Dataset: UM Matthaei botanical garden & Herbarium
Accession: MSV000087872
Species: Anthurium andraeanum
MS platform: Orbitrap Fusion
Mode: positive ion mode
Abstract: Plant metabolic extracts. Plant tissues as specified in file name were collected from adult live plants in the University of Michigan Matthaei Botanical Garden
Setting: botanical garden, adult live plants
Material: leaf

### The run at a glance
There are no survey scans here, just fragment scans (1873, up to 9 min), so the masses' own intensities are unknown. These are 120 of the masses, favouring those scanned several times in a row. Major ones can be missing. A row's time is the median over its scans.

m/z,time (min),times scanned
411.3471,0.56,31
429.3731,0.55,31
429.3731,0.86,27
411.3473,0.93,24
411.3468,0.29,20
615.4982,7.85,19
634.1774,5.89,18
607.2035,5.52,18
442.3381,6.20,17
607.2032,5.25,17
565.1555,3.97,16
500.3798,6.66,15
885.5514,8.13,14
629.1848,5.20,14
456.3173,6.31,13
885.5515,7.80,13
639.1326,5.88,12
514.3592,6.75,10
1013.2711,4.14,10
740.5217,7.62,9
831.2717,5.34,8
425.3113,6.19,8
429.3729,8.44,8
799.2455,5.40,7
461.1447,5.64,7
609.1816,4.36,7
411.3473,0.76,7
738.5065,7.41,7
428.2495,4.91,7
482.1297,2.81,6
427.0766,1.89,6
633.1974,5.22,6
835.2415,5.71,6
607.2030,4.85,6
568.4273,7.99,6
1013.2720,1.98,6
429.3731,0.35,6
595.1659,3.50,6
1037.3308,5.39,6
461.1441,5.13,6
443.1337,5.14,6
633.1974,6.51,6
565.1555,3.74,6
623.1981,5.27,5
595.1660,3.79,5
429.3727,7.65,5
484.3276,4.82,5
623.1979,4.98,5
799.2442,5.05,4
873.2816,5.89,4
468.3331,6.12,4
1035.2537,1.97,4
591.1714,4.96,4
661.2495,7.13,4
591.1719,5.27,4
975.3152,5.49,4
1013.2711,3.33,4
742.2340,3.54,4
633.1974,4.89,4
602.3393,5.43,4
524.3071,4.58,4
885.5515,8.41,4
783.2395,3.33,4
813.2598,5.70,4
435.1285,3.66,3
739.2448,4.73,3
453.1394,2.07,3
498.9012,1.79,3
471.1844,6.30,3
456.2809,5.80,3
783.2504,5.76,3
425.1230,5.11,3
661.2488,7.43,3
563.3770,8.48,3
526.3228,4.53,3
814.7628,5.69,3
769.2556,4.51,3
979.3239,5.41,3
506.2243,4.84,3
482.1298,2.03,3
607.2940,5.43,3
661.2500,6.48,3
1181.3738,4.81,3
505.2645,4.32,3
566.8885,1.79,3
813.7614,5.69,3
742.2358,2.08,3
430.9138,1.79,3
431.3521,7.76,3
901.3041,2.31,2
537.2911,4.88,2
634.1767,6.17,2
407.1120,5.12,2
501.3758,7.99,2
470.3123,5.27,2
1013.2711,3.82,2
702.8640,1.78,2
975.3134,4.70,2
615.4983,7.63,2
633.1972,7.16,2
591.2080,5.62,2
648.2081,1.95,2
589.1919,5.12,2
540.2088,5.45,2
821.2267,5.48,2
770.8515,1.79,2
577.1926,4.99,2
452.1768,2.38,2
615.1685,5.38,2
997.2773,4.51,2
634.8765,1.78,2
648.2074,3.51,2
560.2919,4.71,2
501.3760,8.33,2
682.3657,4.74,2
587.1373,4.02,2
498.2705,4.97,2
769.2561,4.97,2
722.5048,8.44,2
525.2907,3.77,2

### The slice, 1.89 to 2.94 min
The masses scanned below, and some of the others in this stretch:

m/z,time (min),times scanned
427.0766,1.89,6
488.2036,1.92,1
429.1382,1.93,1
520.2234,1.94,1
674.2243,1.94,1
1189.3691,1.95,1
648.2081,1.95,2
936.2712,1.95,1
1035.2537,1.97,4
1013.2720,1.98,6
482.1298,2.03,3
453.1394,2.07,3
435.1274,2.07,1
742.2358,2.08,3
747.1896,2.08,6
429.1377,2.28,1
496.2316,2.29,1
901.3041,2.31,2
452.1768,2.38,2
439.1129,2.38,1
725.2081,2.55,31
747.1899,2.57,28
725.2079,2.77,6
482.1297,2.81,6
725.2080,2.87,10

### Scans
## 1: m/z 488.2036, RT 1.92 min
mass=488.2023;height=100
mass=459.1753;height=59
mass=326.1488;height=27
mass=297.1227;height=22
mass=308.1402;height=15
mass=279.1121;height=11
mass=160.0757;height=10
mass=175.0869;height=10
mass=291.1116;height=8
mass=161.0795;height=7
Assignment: Neutral losses: C6H12O6 to 308.1402.

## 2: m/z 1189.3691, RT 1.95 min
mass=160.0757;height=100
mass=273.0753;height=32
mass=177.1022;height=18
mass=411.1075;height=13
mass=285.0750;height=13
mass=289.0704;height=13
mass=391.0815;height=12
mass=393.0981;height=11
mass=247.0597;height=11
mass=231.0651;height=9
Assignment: No annotation.

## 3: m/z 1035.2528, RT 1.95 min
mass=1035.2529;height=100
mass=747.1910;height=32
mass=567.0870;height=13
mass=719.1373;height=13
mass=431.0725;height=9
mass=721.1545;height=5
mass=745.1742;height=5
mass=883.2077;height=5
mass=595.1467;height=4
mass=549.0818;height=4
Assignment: C51H48NaO22+; most likely C51H48O22 as [M+Na]+. No structure assigned.
Peak assignments:
  431.0725 C22H16NaO8+
  1035.2529 precursor

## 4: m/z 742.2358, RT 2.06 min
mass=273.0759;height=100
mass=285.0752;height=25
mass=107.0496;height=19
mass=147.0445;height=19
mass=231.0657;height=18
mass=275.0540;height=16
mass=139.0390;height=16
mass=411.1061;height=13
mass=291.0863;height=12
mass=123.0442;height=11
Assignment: [M+NH4]+ of C36H36O16; a weak lead is OCC1OC(OC2Cc3c(O)cc(O)c(C4c5c(O)cc(O)cc5OC(c5ccc(O)cc5)C4O)c3OC2c2ccc(O)c(O)c2)C(O)C(O)C1O or something close to it.
Peak assignments:
  107.0496 C7H7O+
  123.0442 C7H7O2+
  139.0390 C7H7O3+
  147.0445 C9H7O2+
  231.0657 C13H11O4+
  273.0759 C15H13O5+
  285.0752 C16H13O5+
  291.0863 C15H15O6+
  411.1061 C22H19O8+

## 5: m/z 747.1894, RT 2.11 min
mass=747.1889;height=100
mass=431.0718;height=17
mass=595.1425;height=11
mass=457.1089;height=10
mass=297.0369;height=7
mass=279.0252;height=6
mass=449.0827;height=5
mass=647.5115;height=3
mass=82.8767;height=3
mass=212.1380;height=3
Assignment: C36H36NaO16+; most likely C36H36O16 as [M+Na]+. No structure assigned.

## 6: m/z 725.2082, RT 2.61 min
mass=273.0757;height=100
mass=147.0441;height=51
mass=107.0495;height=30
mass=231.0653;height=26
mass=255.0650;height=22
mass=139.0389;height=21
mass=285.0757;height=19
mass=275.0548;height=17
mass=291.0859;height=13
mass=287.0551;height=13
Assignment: C36H37O16+; most likely C36H36O16 as [M+H]+. No structure assigned.
Ranked candidates for C36H36O16 [M+H]+:
  OCC1OC(OC2Cc3c(O)cc(O)c(C4c5c(O)cc(O)cc5OC(c5ccc(O)cc5)C4O)c3OC2c2ccc(O)c(O)c2)C(O)C(O)C1O 9%
  OCC1OC(OC2C(c3ccc(O)cc3)Oc3cc(O)cc(O)c3C2c2c(O)cc(O)c3c2OC(c2ccc(O)c(O)c2)C(O)C3)C(O)C(O)C1O 4%
  something else 87%
Peak assignments:
  107.0495 C7H7O+
  139.0389 C7H7O3+
  147.0441 C9H7O2+
  231.0653 C13H11O4+
  255.0650 C15H11O4+
  273.0757 C15H13O5+
  275.0548 C14H11O6+
  285.0757 C16H13O5+
  287.0551 C15H11O6+
  291.0859 C15H15O6+

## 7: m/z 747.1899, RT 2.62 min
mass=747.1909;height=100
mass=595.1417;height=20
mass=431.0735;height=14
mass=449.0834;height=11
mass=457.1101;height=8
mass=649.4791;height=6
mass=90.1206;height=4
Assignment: C36H36NaO16+; most likely C36H36O16 as [M+Na]+. No structure assigned. Likely class: Flavonoids.
Peak assignments:
  431.0735 C22H16NaO8+
  449.0834 C22H18NaO9+
  457.1101 C21H22NaO10+
  595.1417 C28H28NaO13+
  747.1909 precursor

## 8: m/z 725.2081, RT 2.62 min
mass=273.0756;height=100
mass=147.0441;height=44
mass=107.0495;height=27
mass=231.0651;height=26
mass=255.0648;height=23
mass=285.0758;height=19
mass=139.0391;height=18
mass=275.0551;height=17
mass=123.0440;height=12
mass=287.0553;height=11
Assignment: C36H37O16+; most likely C36H36O16 as [M+H]+. No structure assigned. Likely class: Flavonoids.
Ranked candidates for C36H36O16 [M+H]+:
  OCC1OC(OC2Cc3c(O)cc(O)c(C4c5c(O)cc(O)cc5OC(c5ccc(O)cc5)C4O)c3OC2c2ccc(O)c(O)c2)C(O)C(O)C1O 9%
  OCC1OC(OC2C(c3ccc(O)cc3)Oc3cc(O)cc(O)c3C2c2c(O)cc(O)c3c2OC(c2ccc(O)c(O)c2)C(O)C3)C(O)C(O)C1O 4%
  something else 87%
Peak assignments:
  107.0495 C7H7O+
  123.0440 C7H7O2+
  139.0391 C7H7O3+
  147.0441 C9H7O2+
  231.0651 C13H11O4+
  255.0648 C15H11O4+
  273.0756 C15H13O5+
  275.0551 C14H11O6+
  285.0758 C16H13O5+
  287.0553 C15H11O6+

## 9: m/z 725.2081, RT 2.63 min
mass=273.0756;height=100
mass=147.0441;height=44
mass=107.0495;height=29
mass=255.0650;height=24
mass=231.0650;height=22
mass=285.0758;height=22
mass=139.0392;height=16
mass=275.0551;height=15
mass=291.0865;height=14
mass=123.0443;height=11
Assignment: C36H37O16+; most likely C36H36O16 as [M+H]+. No structure assigned.
Ranked candidates for C36H36O16 [M+H]+:
  OCC1OC(OC2Cc3c(O)cc(O)c(C4c5c(O)cc(O)cc5OC(c5ccc(O)cc5)C4O)c3OC2c2ccc(O)c(O)c2)C(O)C(O)C1O 9%
  OCC1OC(OC2C(c3ccc(O)cc3)Oc3cc(O)cc(O)c3C2c2c(O)cc(O)c3c2OC(c2ccc(O)c(O)c2)C(O)C3)C(O)C(O)C1O 4%
  something else 87%
Peak assignments:
  107.0495 C7H7O+
  123.0443 C7H7O2+
  139.0392 C7H7O3+
  147.0441 C9H7O2+
  231.0650 C13H11O4+
  255.0650 C15H11O4+
  273.0756 C15H13O5+
  275.0551 C14H11O6+
  285.0758 C16H13O5+
  291.0865 C15H15O6+

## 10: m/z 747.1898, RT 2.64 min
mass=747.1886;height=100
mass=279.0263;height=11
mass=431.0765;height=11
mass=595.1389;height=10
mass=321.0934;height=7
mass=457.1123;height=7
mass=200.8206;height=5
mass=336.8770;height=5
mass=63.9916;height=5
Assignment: C36H36NaO16+; most likely C36H36O16 as [M+Na]+. No structure assigned.
Peak assignments:
  279.0263 C14H8NaO5+
  321.0934 C14H18NaO7+
  431.0765 C24H15O8+
  747.1886 precursor

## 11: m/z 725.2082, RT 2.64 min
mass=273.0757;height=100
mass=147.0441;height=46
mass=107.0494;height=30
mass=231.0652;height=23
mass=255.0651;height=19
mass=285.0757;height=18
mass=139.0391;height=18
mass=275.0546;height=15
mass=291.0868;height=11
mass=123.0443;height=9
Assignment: C36H37O16+; most likely C36H36O16 as [M+H]+. No structure assigned.
Ranked candidates for C36H36O16 [M+H]+:
  OCC1OC(OC2Cc3c(O)cc(O)c(C4c5c(O)cc(O)cc5OC(c5ccc(O)cc5)C4O)c3OC2c2ccc(O)c(O)c2)C(O)C(O)C1O 9%
  OCC1OC(OC2C(c3ccc(O)cc3)Oc3cc(O)cc(O)c3C2c2c(O)cc(O)c3c2OC(c2ccc(O)c(O)c2)C(O)C3)C(O)C(O)C1O 4%
  something else 87%
Peak assignments:
  107.0494 C7H7O+
  123.0443 C7H7O2+
  139.0391 C7H7O3+
  147.0441 C9H7O2+
  231.0652 C13H11O4+
  255.0651 C15H11O4+
  273.0757 C15H13O5+
  275.0546 C14H11O6+
  285.0757 C16H13O5+
  291.0868 C15H15O6+

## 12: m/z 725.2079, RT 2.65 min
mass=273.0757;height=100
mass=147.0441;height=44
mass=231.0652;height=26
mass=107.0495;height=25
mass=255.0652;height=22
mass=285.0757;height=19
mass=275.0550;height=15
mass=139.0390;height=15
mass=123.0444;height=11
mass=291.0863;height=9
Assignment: C36H37O16+; most likely C36H36O16 as [M+H]+. No structure assigned. Likely class: Flavonoids.
Ranked candidates for C36H36O16 [M+H]+:
  OCC1OC(OC2Cc3c(O)cc(O)c(C4c5c(O)cc(O)cc5OC(c5ccc(O)cc5)C4O)c3OC2c2ccc(O)c(O)c2)C(O)C(O)C1O 9%
  OCC1OC(OC2C(c3ccc(O)cc3)Oc3cc(O)cc(O)c3C2c2c(O)cc(O)c3c2OC(c2ccc(O)c(O)c2)C(O)C3)C(O)C(O)C1O 4%
  something else 87%
Peak assignments:
  107.0495 C7H7O+
  123.0444 C7H7O2+
  139.0390 C7H7O3+
  147.0441 C9H7O2+
  231.0652 C13H11O4+
  255.0652 C15H11O4+
  273.0757 C15H13O5+
  275.0550 C14H11O6+
  285.0757 C16H13O5+
  291.0863 C15H15O6+

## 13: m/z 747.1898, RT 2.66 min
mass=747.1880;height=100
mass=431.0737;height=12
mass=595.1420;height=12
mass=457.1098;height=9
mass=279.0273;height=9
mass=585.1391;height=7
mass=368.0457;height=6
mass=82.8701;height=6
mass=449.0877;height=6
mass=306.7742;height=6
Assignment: Ion formula probably C36H36NaO16+.
Peak assignments:
  279.0273 C14H8NaO5+
  431.0737 C22H16NaO8+
  449.0877 C24H17O9+
  457.1098 C21H22NaO10+
  595.1420 C28H28NaO13+
  747.1880 precursor

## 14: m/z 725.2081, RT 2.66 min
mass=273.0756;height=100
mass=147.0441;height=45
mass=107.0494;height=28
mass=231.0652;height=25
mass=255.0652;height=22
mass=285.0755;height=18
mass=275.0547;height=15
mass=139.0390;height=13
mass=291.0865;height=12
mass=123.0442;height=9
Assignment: C36H37O16+; most likely C36H36O16 as [M+H]+. No structure assigned. Likely class: Flavonoids.
Ranked candidates for C36H36O16 [M+H]+:
  OCC1OC(OC2Cc3c(O)cc(O)c(C4c5c(O)cc(O)cc5OC(c5ccc(O)cc5)C4O)c3OC2c2ccc(O)c(O)c2)C(O)C(O)C1O 9%
  OCC1OC(OC2C(c3ccc(O)cc3)Oc3cc(O)cc(O)c3C2c2c(O)cc(O)c3c2OC(c2ccc(O)c(O)c2)C(O)C3)C(O)C(O)C1O 4%
  something else 87%
Peak assignments:
  107.0494 C7H7O+
  123.0442 C7H7O2+
  139.0390 C7H7O3+
  147.0441 C9H7O2+
  231.0652 C13H11O4+
  255.0652 C15H11O4+
  273.0756 C15H13O5+
  275.0547 C14H11O6+
  285.0755 C16H13O5+
  291.0865 C15H15O6+

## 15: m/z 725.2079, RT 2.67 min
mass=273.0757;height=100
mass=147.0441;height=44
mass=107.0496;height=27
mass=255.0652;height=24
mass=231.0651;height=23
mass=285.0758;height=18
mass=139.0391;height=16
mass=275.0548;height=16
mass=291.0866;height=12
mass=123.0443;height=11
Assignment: C36H37O16+; most likely C36H36O16 as [M+H]+. No structure assigned. Likely class: Flavonoids.
Ranked candidates for C36H36O16 [M+H]+:
  OCC1OC(OC2Cc3c(O)cc(O)c(C4c5c(O)cc(O)cc5OC(c5ccc(O)cc5)C4O)c3OC2c2ccc(O)c(O)c2)C(O)C(O)C1O 9%
  OCC1OC(OC2C(c3ccc(O)cc3)Oc3cc(O)cc(O)c3C2c2c(O)cc(O)c3c2OC(c2ccc(O)c(O)c2)C(O)C3)C(O)C(O)C1O 4%
  something else 87%
Peak assignments:
  107.0496 C7H7O+
  123.0443 C7H7O2+
  139.0391 C7H7O3+
  147.0441 C9H7O2+
  231.0651 C13H11O4+
  255.0652 C15H11O4+
  273.0757 C15H13O5+
  275.0548 C14H11O6+
  285.0758 C16H13O5+
  291.0866 C15H15O6+

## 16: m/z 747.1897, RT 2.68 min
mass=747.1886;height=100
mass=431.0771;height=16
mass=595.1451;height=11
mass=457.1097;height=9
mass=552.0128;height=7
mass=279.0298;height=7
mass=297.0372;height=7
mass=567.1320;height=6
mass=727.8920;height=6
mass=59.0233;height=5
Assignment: C36H36NaO16+; most likely C36H36O16 as [M+Na]+. No structure assigned.
Ranked candidates for C36H36O16 [M+Na]+:
  CC1OC(OC2C(c3ccc(O)c(O)c3)Oc3cc(O)cc(O)c3C2c2c(O)cc(O)c3c2OC(c2ccc(O)c(O)c2)C(O)C3)C(O)C(O)C1O 10%
  OCC1OC(OC2C(c3ccc(O)cc3)Oc3cc(O)cc(O)c3C2c2c(O)cc(O)c3c2OC(c2ccc(O)c(O)c2)C(O)C3)C(O)C(O)C1O 4%
  something else 86%
Peak assignments:
  297.0372 C14H10NaO6+
  431.0771 C24H15O8+
  457.1097 C21H22NaO10+
  567.1320 C23H28NaO15+
  747.1886 precursor

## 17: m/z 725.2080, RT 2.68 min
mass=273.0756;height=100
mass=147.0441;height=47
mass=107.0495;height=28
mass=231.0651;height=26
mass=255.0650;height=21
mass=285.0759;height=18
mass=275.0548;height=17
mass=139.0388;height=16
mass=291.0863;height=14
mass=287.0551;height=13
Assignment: C36H37O16+; most likely C36H36O16 as [M+H]+. No structure assigned. Likely class: Flavonoids.
Ranked candidates for C36H36O16 [M+H]+:
  OCC1OC(OC2Cc3c(O)cc(O)c(C4c5c(O)cc(O)cc5OC(c5ccc(O)cc5)C4O)c3OC2c2ccc(O)c(O)c2)C(O)C(O)C1O 9%
  OCC1OC(OC2C(c3ccc(O)cc3)Oc3cc(O)cc(O)c3C2c2c(O)cc(O)c3c2OC(c2ccc(O)c(O)c2)C(O)C3)C(O)C(O)C1O 4%
  something else 87%
Peak assignments:
  107.0495 C7H7O+
  139.0388 C7H7O3+
  147.0441 C9H7O2+
  231.0651 C13H11O4+
  255.0650 C15H11O4+
  273.0756 C15H13O5+
  275.0548 C14H11O6+
  285.0759 C16H13O5+
  287.0551 C15H11O6+
  291.0863 C15H15O6+

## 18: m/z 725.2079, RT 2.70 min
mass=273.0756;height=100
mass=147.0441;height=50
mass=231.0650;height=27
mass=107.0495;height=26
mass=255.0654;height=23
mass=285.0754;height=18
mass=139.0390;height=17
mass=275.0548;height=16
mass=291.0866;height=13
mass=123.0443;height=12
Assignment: C36H37O16+; most likely C36H36O16 as [M+H]+. No structure assigned.
Ranked candidates for C36H36O16 [M+H]+:
  OCC1OC(OC2Cc3c(O)cc(O)c(C4c5c(O)cc(O)cc5OC(c5ccc(O)cc5)C4O)c3OC2c2ccc(O)c(O)c2)C(O)C(O)C1O 9%
  OCC1OC(OC2C(c3ccc(O)cc3)Oc3cc(O)cc(O)c3C2c2c(O)cc(O)c3c2OC(c2ccc(O)c(O)c2)C(O)C3)C(O)C(O)C1O 4%
  something else 87%
Peak assignments:
  107.0495 C7H7O+
  123.0443 C7H7O2+
  139.0390 C7H7O3+
  147.0441 C9H7O2+
  231.0650 C13H11O4+
  255.0654 C15H11O4+
  273.0756 C15H13O5+
  275.0548 C14H11O6+
  285.0754 C16H13O5+
  291.0866 C15H15O6+

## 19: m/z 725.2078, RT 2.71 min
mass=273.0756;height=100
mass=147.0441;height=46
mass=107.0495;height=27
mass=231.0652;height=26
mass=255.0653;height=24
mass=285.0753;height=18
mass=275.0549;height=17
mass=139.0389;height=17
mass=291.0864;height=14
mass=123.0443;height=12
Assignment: C36H37O16+; most likely C36H36O16 as [M+H]+. No structure assigned.
Ranked candidates for C36H36O16 [M+H]+:
  OCC1OC(OC2Cc3c(O)cc(O)c(C4c5c(O)cc(O)cc5OC(c5ccc(O)cc5)C4O)c3OC2c2ccc(O)c(O)c2)C(O)C(O)C1O 9%
  OCC1OC(OC2C(c3ccc(O)cc3)Oc3cc(O)cc(O)c3C2c2c(O)cc(O)c3c2OC(c2ccc(O)c(O)c2)C(O)C3)C(O)C(O)C1O 4%
  something else 87%
Peak assignments:
  107.0495 C7H7O+
  123.0443 C7H7O2+
  139.0389 C7H7O3+
  147.0441 C9H7O2+
  231.0652 C13H11O4+
  255.0653 C15H11O4+
  273.0756 C15H13O5+
  275.0549 C14H11O6+
  285.0753 C16H13O5+
  291.0864 C15H15O6+

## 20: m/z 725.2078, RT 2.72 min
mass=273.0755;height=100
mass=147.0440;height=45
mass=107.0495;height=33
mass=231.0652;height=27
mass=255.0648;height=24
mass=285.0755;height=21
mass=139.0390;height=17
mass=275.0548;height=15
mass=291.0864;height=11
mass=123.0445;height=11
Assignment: C36H37O16+; most likely C36H36O16 as [M+H]+. No structure assigned.
Ranked candidates for C36H36O16 [M+H]+:
  OCC1OC(OC2Cc3c(O)cc(O)c(C4c5c(O)cc(O)cc5OC(c5ccc(O)cc5)C4O)c3OC2c2ccc(O)c(O)c2)C(O)C(O)C1O 9%
  OCC1OC(OC2C(c3ccc(O)cc3)Oc3cc(O)cc(O)c3C2c2c(O)cc(O)c3c2OC(c2ccc(O)c(O)c2)C(O)C3)C(O)C(O)C1O 4%
  something else 87%
Peak assignments:
  107.0495 C7H7O+
  123.0445 C7H7O2+
  139.0390 C7H7O3+
  147.0440 C9H7O2+
  231.0652 C13H11O4+
  255.0648 C15H11O4+
  273.0755 C15H13O5+
  275.0548 C14H11O6+
  285.0755 C16H13O5+
  291.0864 C15H15O6+

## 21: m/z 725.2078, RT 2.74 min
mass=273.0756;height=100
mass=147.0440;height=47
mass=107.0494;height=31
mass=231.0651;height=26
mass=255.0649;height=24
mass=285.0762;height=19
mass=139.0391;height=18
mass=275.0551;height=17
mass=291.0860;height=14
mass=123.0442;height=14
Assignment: C36H37O16+; most likely C36H36O16 as [M+H]+. No structure assigned. Likely class: Flavonoids.
Ranked candidates for C36H36O16 [M+H]+:
  OCC1OC(OC2Cc3c(O)cc(O)c(C4c5c(O)cc(O)cc5OC(c5ccc(O)cc5)C4O)c3OC2c2ccc(O)c(O)c2)C(O)C(O)C1O 9%
  OCC1OC(OC2C(c3ccc(O)cc3)Oc3cc(O)cc(O)c3C2c2c(O)cc(O)c3c2OC(c2ccc(O)c(O)c2)C(O)C3)C(O)C(O)C1O 4%
  something else 87%
Peak assignments:
  107.0494 C7H7O+
  123.0442 C7H7O2+
  139.0391 C7H7O3+
  147.0440 C9H7O2+
  231.0651 C13H11O4+
  255.0649 C15H11O4+
  273.0756 C15H13O5+
  275.0551 C14H11O6+
  285.0762 C16H13O5+
  291.0860 C15H15O6+

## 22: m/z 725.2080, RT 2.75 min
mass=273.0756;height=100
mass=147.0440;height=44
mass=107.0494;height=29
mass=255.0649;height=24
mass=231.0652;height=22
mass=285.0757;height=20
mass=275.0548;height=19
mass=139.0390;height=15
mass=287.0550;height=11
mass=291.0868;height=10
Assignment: C36H37O16+; most likely C36H36O16 as [M+H]+. No structure assigned. Likely class: Flavonoids.
Ranked candidates for C36H36O16 [M+H]+:
  OCC1OC(OC2Cc3c(O)cc(O)c(C4c5c(O)cc(O)cc5OC(c5ccc(O)cc5)C4O)c3OC2c2ccc(O)c(O)c2)C(O)C(O)C1O 9%
  OCC1OC(OC2C(c3ccc(O)cc3)Oc3cc(O)cc(O)c3C2c2c(O)cc(O)c3c2OC(c2ccc(O)c(O)c2)C(O)C3)C(O)C(O)C1O 4%
  something else 87%
Peak assignments:
  107.0494 C7H7O+
  139.0390 C7H7O3+
  147.0440 C9H7O2+
  231.0652 C13H11O4+
  255.0649 C15H11O4+
  273.0756 C15H13O5+
  275.0548 C14H11O6+
  285.0757 C16H13O5+
  287.0550 C15H11O6+
  291.0868 C15H15O6+

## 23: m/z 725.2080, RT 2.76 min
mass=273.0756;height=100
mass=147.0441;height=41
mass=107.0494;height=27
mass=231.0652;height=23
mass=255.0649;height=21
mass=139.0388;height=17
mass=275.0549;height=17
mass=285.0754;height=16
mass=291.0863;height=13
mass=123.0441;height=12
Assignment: C36H37O16+; most likely C36H36O16 as [M+H]+. No structure assigned.
Ranked candidates for C36H36O16 [M+H]+:
  OCC1OC(OC2Cc3c(O)cc(O)c(C4c5c(O)cc(O)cc5OC(c5ccc(O)cc5)C4O)c3OC2c2ccc(O)c(O)c2)C(O)C(O)C1O 9%
  OCC1OC(OC2C(c3ccc(O)cc3)Oc3cc(O)cc(O)c3C2c2c(O)cc(O)c3c2OC(c2ccc(O)c(O)c2)C(O)C3)C(O)C(O)C1O 4%
  something else 87%
Peak assignments:
  107.0494 C7H7O+
  123.0441 C7H7O2+
  139.0388 C7H7O3+
  147.0441 C9H7O2+
  231.0652 C13H11O4+
  255.0649 C15H11O4+
  273.0756 C15H13O5+
  275.0549 C14H11O6+
  285.0754 C16H13O5+
  291.0863 C15H15O6+

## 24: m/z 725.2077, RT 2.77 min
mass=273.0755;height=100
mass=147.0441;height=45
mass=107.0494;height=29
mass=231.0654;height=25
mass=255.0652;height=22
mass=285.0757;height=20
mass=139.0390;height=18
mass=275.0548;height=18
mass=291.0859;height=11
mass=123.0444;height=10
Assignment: C36H37O16+; most likely C36H36O16 as [M+H]+. No structure assigned. Likely class: Flavonoids.
Ranked candidates for C36H36O16 [M+H]+:
  OCC1OC(OC2Cc3c(O)cc(O)c(C4c5c(O)cc(O)cc5OC(c5ccc(O)cc5)C4O)c3OC2c2ccc(O)c(O)c2)C(O)C(O)C1O 9%
  OCC1OC(OC2C(c3ccc(O)cc3)Oc3cc(O)cc(O)c3C2c2c(O)cc(O)c3c2OC(c2ccc(O)c(O)c2)C(O)C3)C(O)C(O)C1O 4%
  something else 87%
Peak assignments:
  107.0494 C7H7O+
  123.0444 C7H7O2+
  139.0390 C7H7O3+
  147.0441 C9H7O2+
  231.0654 C13H11O4+
  255.0652 C15H11O4+
  273.0755 C15H13O5+
  275.0548 C14H11O6+
  285.0757 C16H13O5+
  291.0859 C15H15O6+

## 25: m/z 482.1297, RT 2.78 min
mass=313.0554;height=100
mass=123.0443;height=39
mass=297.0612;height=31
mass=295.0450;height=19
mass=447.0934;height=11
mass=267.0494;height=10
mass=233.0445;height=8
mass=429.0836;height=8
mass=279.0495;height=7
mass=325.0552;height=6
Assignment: C21H24NO12+; most likely C21H20O12 as [M+NH4]+. No structure assigned. Likely class: Flavonoids.
Peak assignments:
  123.0443 C7H7O2+
  233.0445 C12H9O5+
  267.0494 C12H11O7+
  279.0495 C13H11O7+
  295.0450 C13H11O8+
  297.0612 C13H13O8+
  313.0554 C13H13O9+
  325.0552 C14H13O9+
  429.0836 C21H17O10+
  447.0934 C21H19O11+

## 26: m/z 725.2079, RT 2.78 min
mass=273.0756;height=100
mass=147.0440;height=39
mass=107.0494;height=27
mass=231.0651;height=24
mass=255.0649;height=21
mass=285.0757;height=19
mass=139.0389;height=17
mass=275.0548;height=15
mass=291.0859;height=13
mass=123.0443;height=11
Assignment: C36H37O16+; most likely C36H36O16 as [M+H]+. No structure assigned. Likely class: Flavonoids.
Ranked candidates for C36H36O16 [M+H]+:
  OCC1OC(OC2Cc3c(O)cc(O)c(C4c5c(O)cc(O)cc5OC(c5ccc(O)cc5)C4O)c3OC2c2ccc(O)c(O)c2)C(O)C(O)C1O 9%
  OCC1OC(OC2C(c3ccc(O)cc3)Oc3cc(O)cc(O)c3C2c2c(O)cc(O)c3c2OC(c2ccc(O)c(O)c2)C(O)C3)C(O)C(O)C1O 4%
  something else 87%
Peak assignments:
  107.0494 C7H7O+
  123.0443 C7H7O2+
  139.0389 C7H7O3+
  147.0440 C9H7O2+
  231.0651 C13H11O4+
  255.0649 C15H11O4+
  273.0756 C15H13O5+
  275.0548 C14H11O6+
  285.0757 C16H13O5+
  291.0859 C15H15O6+

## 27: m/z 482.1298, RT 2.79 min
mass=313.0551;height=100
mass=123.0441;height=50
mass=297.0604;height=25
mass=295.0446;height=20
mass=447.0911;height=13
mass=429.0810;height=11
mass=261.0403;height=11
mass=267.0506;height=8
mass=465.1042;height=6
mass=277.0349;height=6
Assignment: C21H24NO12+; most likely C21H20O12 as [M+NH4]+. No structure assigned. Likely class: Flavonoids.
Peak assignments:
  123.0441 C7H7O2+
  261.0403 C13H9O6+
  267.0506 C12H11O7+
  277.0349 C13H9O7+
  295.0446 C13H11O8+
  297.0604 C13H13O8+
  313.0551 C13H13O9+
  429.0810 C21H17O10+
  447.0911 C21H19O11+
  465.1042 C21H21O12+

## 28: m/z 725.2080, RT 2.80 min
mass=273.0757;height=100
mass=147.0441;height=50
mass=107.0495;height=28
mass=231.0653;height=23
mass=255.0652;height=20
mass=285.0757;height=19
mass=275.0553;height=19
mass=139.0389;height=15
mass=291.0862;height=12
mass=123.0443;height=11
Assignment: C36H37O16+; most likely C36H36O16 as [M+H]+. No structure assigned.
Ranked candidates for C36H36O16 [M+H]+:
  OCC1OC(OC2Cc3c(O)cc(O)c(C4c5c(O)cc(O)cc5OC(c5ccc(O)cc5)C4O)c3OC2c2ccc(O)c(O)c2)C(O)C(O)C1O 9%
  OCC1OC(OC2C(c3ccc(O)cc3)Oc3cc(O)cc(O)c3C2c2c(O)cc(O)c3c2OC(c2ccc(O)c(O)c2)C(O)C3)C(O)C(O)C1O 4%
  something else 87%
Peak assignments:
  107.0495 C7H7O+
  123.0443 C7H7O2+
  139.0389 C7H7O3+
  147.0441 C9H7O2+
  231.0653 C13H11O4+
  255.0652 C15H11O4+
  273.0757 C15H13O5+
  275.0553 C14H11O6+
  285.0757 C16H13O5+
  291.0862 C15H15O6+

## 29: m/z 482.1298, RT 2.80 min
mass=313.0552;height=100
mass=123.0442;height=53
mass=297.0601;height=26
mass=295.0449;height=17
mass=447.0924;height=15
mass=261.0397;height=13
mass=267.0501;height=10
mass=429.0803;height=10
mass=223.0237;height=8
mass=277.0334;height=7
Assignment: C21H24NO12+; most likely C21H20O12 as [M+NH4]+. No structure assigned. Likely class: Flavonoids.
Peak assignments:
  123.0442 C7H7O2+
  223.0237 C10H7O6+
  261.0397 C13H9O6+
  267.0501 C12H11O7+
  277.0334 C13H9O7+
  295.0449 C13H11O8+
  297.0601 C13H13O8+
  313.0552 C13H13O9+
  429.0803 C21H17O10+
  447.0924 C21H19O11+

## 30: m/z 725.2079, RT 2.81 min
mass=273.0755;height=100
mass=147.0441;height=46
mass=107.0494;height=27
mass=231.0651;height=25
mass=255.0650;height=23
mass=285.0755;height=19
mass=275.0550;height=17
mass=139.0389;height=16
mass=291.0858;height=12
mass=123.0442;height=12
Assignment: C36H37O16+; most likely C36H36O16 as [M+H]+. No structure assigned.
Ranked candidates for C36H36O16 [M+H]+:
  OCC1OC(OC2Cc3c(O)cc(O)c(C4c5c(O)cc(O)cc5OC(c5ccc(O)cc5)C4O)c3OC2c2ccc(O)c(O)c2)C(O)C(O)C1O 9%
  OCC1OC(OC2C(c3ccc(O)cc3)Oc3cc(O)cc(O)c3C2c2c(O)cc(O)c3c2OC(c2ccc(O)c(O)c2)C(O)C3)C(O)C(O)C1O 4%
  something else 87%
Peak assignments:
  107.0494 C7H7O+
  123.0442 C7H7O2+
  139.0389 C7H7O3+
  147.0441 C9H7O2+
  231.0651 C13H11O4+
  255.0650 C15H11O4+
  273.0755 C15H13O5+
  275.0550 C14H11O6+
  285.0755 C16H13O5+
  291.0858 C15H15O6+

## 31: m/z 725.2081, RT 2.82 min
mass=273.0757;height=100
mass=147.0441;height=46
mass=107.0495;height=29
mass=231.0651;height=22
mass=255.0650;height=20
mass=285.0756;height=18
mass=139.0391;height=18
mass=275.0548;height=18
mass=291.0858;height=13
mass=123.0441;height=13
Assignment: C36H37O16+; most likely C36H36O16 as [M+H]+. No structure assigned. Likely class: Flavonoids.
Ranked candidates for C36H36O16 [M+H]+:
  OCC1OC(OC2Cc3c(O)cc(O)c(C4c5c(O)cc(O)cc5OC(c5ccc(O)cc5)C4O)c3OC2c2ccc(O)c(O)c2)C(O)C(O)C1O 9%
  OCC1OC(OC2C(c3ccc(O)cc3)Oc3cc(O)cc(O)c3C2c2c(O)cc(O)c3c2OC(c2ccc(O)c(O)c2)C(O)C3)C(O)C(O)C1O 4%
  something else 87%
Peak assignments:
  107.0495 C7H7O+
  123.0441 C7H7O2+
  139.0391 C7H7O3+
  147.0441 C9H7O2+
  231.0651 C13H11O4+
  255.0650 C15H11O4+
  273.0757 C15H13O5+
  275.0548 C14H11O6+
  285.0756 C16H13O5+
  291.0858 C15H15O6+

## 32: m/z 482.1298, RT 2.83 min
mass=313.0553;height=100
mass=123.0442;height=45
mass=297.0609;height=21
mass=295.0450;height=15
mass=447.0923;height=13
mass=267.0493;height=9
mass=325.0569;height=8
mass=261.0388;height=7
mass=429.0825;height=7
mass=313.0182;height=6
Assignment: C21H24NO12+; most likely C21H20O12 as [M+NH4]+. No structure assigned. Likely class: Flavonoids.
Peak assignments:
  123.0442 C7H7O2+
  261.0388 C13H9O6+
  267.0493 C12H11O7+
  295.0450 C13H11O8+
  297.0609 C13H13O8+
  313.0182 C12H9O10+
  313.0553 C13H13O9+
  325.0569 C14H13O9+
  429.0825 C21H17O10+
  447.0923 C21H19O11+

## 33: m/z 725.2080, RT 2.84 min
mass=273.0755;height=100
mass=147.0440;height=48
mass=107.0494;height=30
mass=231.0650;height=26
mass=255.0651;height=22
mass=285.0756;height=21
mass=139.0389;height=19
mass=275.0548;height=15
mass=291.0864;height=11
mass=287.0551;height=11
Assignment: C36H37O16+; most likely C36H36O16 as [M+H]+. No structure assigned.
Ranked candidates for C36H36O16 [M+H]+:
  OCC1OC(OC2Cc3c(O)cc(O)c(C4c5c(O)cc(O)cc5OC(c5ccc(O)cc5)C4O)c3OC2c2ccc(O)c(O)c2)C(O)C(O)C1O 9%
  OCC1OC(OC2C(c3ccc(O)cc3)Oc3cc(O)cc(O)c3C2c2c(O)cc(O)c3c2OC(c2ccc(O)c(O)c2)C(O)C3)C(O)C(O)C1O 4%
  something else 87%
Peak assignments:
  107.0494 C7H7O+
  139.0389 C7H7O3+
  147.0440 C9H7O2+
  231.0650 C13H11O4+
  255.0651 C15H11O4+
  273.0755 C15H13O5+
  275.0548 C14H11O6+
  285.0756 C16H13O5+
  287.0551 C15H11O6+
  291.0864 C15H15O6+

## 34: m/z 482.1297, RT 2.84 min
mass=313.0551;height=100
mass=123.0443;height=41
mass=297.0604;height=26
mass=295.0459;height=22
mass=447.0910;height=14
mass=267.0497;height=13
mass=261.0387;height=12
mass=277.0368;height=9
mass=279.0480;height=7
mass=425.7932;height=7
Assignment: C21H24NO12+; most likely C21H20O12 as [M+NH4]+. No structure assigned.
Peak assignments:
  123.0443 C7H7O2+
  261.0387 C13H9O6+
  267.0497 C12H11O7+
  295.0459 C13H11O8+
  297.0604 C13H13O8+
  313.0551 C13H13O9+
  447.0910 C21H19O11+

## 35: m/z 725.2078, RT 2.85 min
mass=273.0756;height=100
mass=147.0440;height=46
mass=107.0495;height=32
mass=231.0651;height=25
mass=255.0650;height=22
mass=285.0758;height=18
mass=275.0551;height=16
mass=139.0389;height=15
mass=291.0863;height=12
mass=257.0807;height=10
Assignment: C36H37O16+; most likely C36H36O16 as [M+H]+. No structure assigned. Likely class: Flavonoids.
Ranked candidates for C36H36O16 [M+H]+:
  OCC1OC(OC2Cc3c(O)cc(O)c(C4c5c(O)cc(O)cc5OC(c5ccc(O)cc5)C4O)c3OC2c2ccc(O)c(O)c2)C(O)C(O)C1O 9%
  OCC1OC(OC2C(c3ccc(O)cc3)Oc3cc(O)cc(O)c3C2c2c(O)cc(O)c3c2OC(c2ccc(O)c(O)c2)C(O)C3)C(O)C(O)C1O 4%
  something else 87%
Peak assignments:
  107.0495 C7H7O+
  139.0389 C7H7O3+
  147.0440 C9H7O2+
  231.0651 C13H11O4+
  255.0650 C15H11O4+
  257.0807 C15H13O4+
  273.0756 C15H13O5+
  275.0551 C14H11O6+
  285.0758 C16H13O5+
  291.0863 C15H15O6+

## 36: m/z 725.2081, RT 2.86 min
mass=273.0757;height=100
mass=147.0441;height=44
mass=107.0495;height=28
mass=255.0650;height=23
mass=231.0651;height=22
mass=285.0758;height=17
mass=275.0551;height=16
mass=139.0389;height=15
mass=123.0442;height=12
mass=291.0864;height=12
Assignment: C36H37O16+; most likely C36H36O16 as [M+H]+. No structure assigned. Likely class: Flavonoids.
Ranked candidates for C36H36O16 [M+H]+:
  OCC1OC(OC2Cc3c(O)cc(O)c(C4c5c(O)cc(O)cc5OC(c5ccc(O)cc5)C4O)c3OC2c2ccc(O)c(O)c2)C(O)C(O)C1O 9%
  OCC1OC(OC2C(c3ccc(O)cc3)Oc3cc(O)cc(O)c3C2c2c(O)cc(O)c3c2OC(c2ccc(O)c(O)c2)C(O)C3)C(O)C(O)C1O 4%
  something else 87%
Peak assignments:
  107.0495 C7H7O+
  123.0442 C7H7O2+
  139.0389 C7H7O3+
  147.0441 C9H7O2+
  231.0651 C13H11O4+
  255.0650 C15H11O4+
  273.0757 C15H13O5+
  275.0551 C14H11O6+
  285.0758 C16H13O5+
  291.0864 C15H15O6+

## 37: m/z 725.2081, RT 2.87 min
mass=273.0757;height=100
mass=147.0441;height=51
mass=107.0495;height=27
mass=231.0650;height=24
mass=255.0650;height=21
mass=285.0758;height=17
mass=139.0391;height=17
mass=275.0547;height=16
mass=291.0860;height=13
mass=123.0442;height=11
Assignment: C36H37O16+; most likely C36H36O16 as [M+H]+. No structure assigned. Likely class: Flavonoids.
Ranked candidates for C36H36O16 [M+H]+:
  OCC1OC(OC2Cc3c(O)cc(O)c(C4c5c(O)cc(O)cc5OC(c5ccc(O)cc5)C4O)c3OC2c2ccc(O)c(O)c2)C(O)C(O)C1O 9%
  OCC1OC(OC2C(c3ccc(O)cc3)Oc3cc(O)cc(O)c3C2c2c(O)cc(O)c3c2OC(c2ccc(O)c(O)c2)C(O)C3)C(O)C(O)C1O 4%
  something else 87%
Peak assignments:
  107.0495 C7H7O+
  123.0442 C7H7O2+
  139.0391 C7H7O3+
  147.0441 C9H7O2+
  231.0650 C13H11O4+
  255.0650 C15H11O4+
  273.0757 C15H13O5+
  275.0547 C14H11O6+
  285.0758 C16H13O5+
  291.0860 C15H15O6+

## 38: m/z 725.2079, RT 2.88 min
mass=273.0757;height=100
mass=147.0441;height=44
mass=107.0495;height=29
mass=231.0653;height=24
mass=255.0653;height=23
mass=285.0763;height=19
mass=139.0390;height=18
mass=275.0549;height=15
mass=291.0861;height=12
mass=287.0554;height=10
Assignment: C36H37O16+; most likely C36H36O16 as [M+H]+. No structure assigned. Likely class: Flavonoids.
Ranked candidates for C36H36O16 [M+H]+:
  OCC1OC(OC2Cc3c(O)cc(O)c(C4c5c(O)cc(O)cc5OC(c5ccc(O)cc5)C4O)c3OC2c2ccc(O)c(O)c2)C(O)C(O)C1O 9%
  OCC1OC(OC2C(c3ccc(O)cc3)Oc3cc(O)cc(O)c3C2c2c(O)cc(O)c3c2OC(c2ccc(O)c(O)c2)C(O)C3)C(O)C(O)C1O 4%
  something else 87%
Peak assignments:
  107.0495 C7H7O+
  139.0390 C7H7O3+
  147.0441 C9H7O2+
  231.0653 C13H11O4+
  255.0653 C15H11O4+
  273.0757 C15H13O5+
  275.0549 C14H11O6+
  285.0763 C16H13O5+
  287.0554 C15H11O6+
  291.0861 C15H15O6+

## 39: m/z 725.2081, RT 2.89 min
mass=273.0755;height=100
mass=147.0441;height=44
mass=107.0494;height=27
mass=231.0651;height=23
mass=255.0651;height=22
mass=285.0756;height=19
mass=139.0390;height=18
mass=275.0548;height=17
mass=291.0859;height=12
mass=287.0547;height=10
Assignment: C36H37O16+; most likely C36H36O16 as [M+H]+. No structure assigned.
Ranked candidates for C36H36O16 [M+H]+:
  OCC1OC(OC2Cc3c(O)cc(O)c(C4c5c(O)cc(O)cc5OC(c5ccc(O)cc5)C4O)c3OC2c2ccc(O)c(O)c2)C(O)C(O)C1O 9%
  OCC1OC(OC2C(c3ccc(O)cc3)Oc3cc(O)cc(O)c3C2c2c(O)cc(O)c3c2OC(c2ccc(O)c(O)c2)C(O)C3)C(O)C(O)C1O 4%
  something else 87%
Peak assignments:
  107.0494 C7H7O+
  139.0390 C7H7O3+
  147.0441 C9H7O2+
  231.0651 C13H11O4+
  255.0651 C15H11O4+
  273.0755 C15H13O5+
  275.0548 C14H11O6+
  285.0756 C16H13O5+
  287.0547 C15H11O6+
  291.0859 C15H15O6+

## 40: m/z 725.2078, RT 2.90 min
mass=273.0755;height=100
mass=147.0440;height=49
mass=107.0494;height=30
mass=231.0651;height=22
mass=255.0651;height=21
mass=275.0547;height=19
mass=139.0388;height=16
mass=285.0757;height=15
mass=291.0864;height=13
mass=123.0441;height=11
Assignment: C36H37O16+; most likely C36H36O16 as [M+H]+. No structure assigned.
Ranked candidates for C36H36O16 [M+H]+:
  OCC1OC(OC2Cc3c(O)cc(O)c(C4c5c(O)cc(O)cc5OC(c5ccc(O)cc5)C4O)c3OC2c2ccc(O)c(O)c2)C(O)C(O)C1O 9%
  OCC1OC(OC2C(c3ccc(O)cc3)Oc3cc(O)cc(O)c3C2c2c(O)cc(O)c3c2OC(c2ccc(O)c(O)c2)C(O)C3)C(O)C(O)C1O 4%
  something else 87%
Peak assignments:
  107.0494 C7H7O+
  123.0441 C7H7O2+
  139.0388 C7H7O3+
  147.0440 C9H7O2+
  231.0651 C13H11O4+
  255.0651 C15H11O4+
  273.0755 C15H13O5+
  275.0547 C14H11O6+
  285.0757 C16H13O5+
  291.0864 C15H15O6+

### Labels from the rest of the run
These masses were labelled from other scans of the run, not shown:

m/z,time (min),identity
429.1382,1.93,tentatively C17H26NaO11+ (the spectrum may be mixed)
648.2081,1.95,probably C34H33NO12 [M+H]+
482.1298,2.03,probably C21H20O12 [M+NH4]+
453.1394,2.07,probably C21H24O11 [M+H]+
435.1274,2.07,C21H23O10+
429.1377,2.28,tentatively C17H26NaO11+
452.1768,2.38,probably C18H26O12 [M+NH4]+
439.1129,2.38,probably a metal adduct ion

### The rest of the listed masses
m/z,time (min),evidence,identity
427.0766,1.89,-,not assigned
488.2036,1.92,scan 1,not assigned
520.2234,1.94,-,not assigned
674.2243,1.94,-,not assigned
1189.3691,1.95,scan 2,not assigned
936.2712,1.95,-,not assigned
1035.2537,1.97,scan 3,probably C51H48O22 [M+Na]+
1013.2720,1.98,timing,probably [M+H]+ of the molecule that gives 1035.2537 (C51H48O22)
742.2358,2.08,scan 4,"tentatively OCC1OC(OC2Cc3c(O)cc(O)c(C4c5c(O)cc(O)cc5OC(c5ccc(O)cc5)C4O)c3OC2c2ccc(O)c(O)c2)C(O)C(O)C1O or an isomer, C36H36O16 [M+NH4]+"
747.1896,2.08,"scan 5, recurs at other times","probably C36H36O16 [M+Na]+ (perhaps background, or a peak's tail)"
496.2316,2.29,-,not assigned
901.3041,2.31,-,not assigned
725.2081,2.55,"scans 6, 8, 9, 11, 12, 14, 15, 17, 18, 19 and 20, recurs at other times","probably C36H36O16 [M+H]+ (perhaps background, or a peak's tail)"
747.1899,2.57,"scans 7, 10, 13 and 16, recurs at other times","probably C36H36O16 [M+Na]+ (perhaps background, or a peak's tail)"
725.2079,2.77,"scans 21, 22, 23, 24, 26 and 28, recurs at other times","probably C36H36O16 [M+H]+ (perhaps background, or a peak's tail)"
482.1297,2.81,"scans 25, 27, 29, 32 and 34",probably C21H20O12 [M+NH4]+
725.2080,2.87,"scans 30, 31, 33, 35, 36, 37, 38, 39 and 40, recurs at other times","probably C36H36O16 [M+H]+ (perhaps background, or a peak's tail)"

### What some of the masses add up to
- At 1.97 min, 2 masses probably come from one molecule, C51H48O22: 1035.2537 [M+Na]+ and 1013.2720 [M+H]+.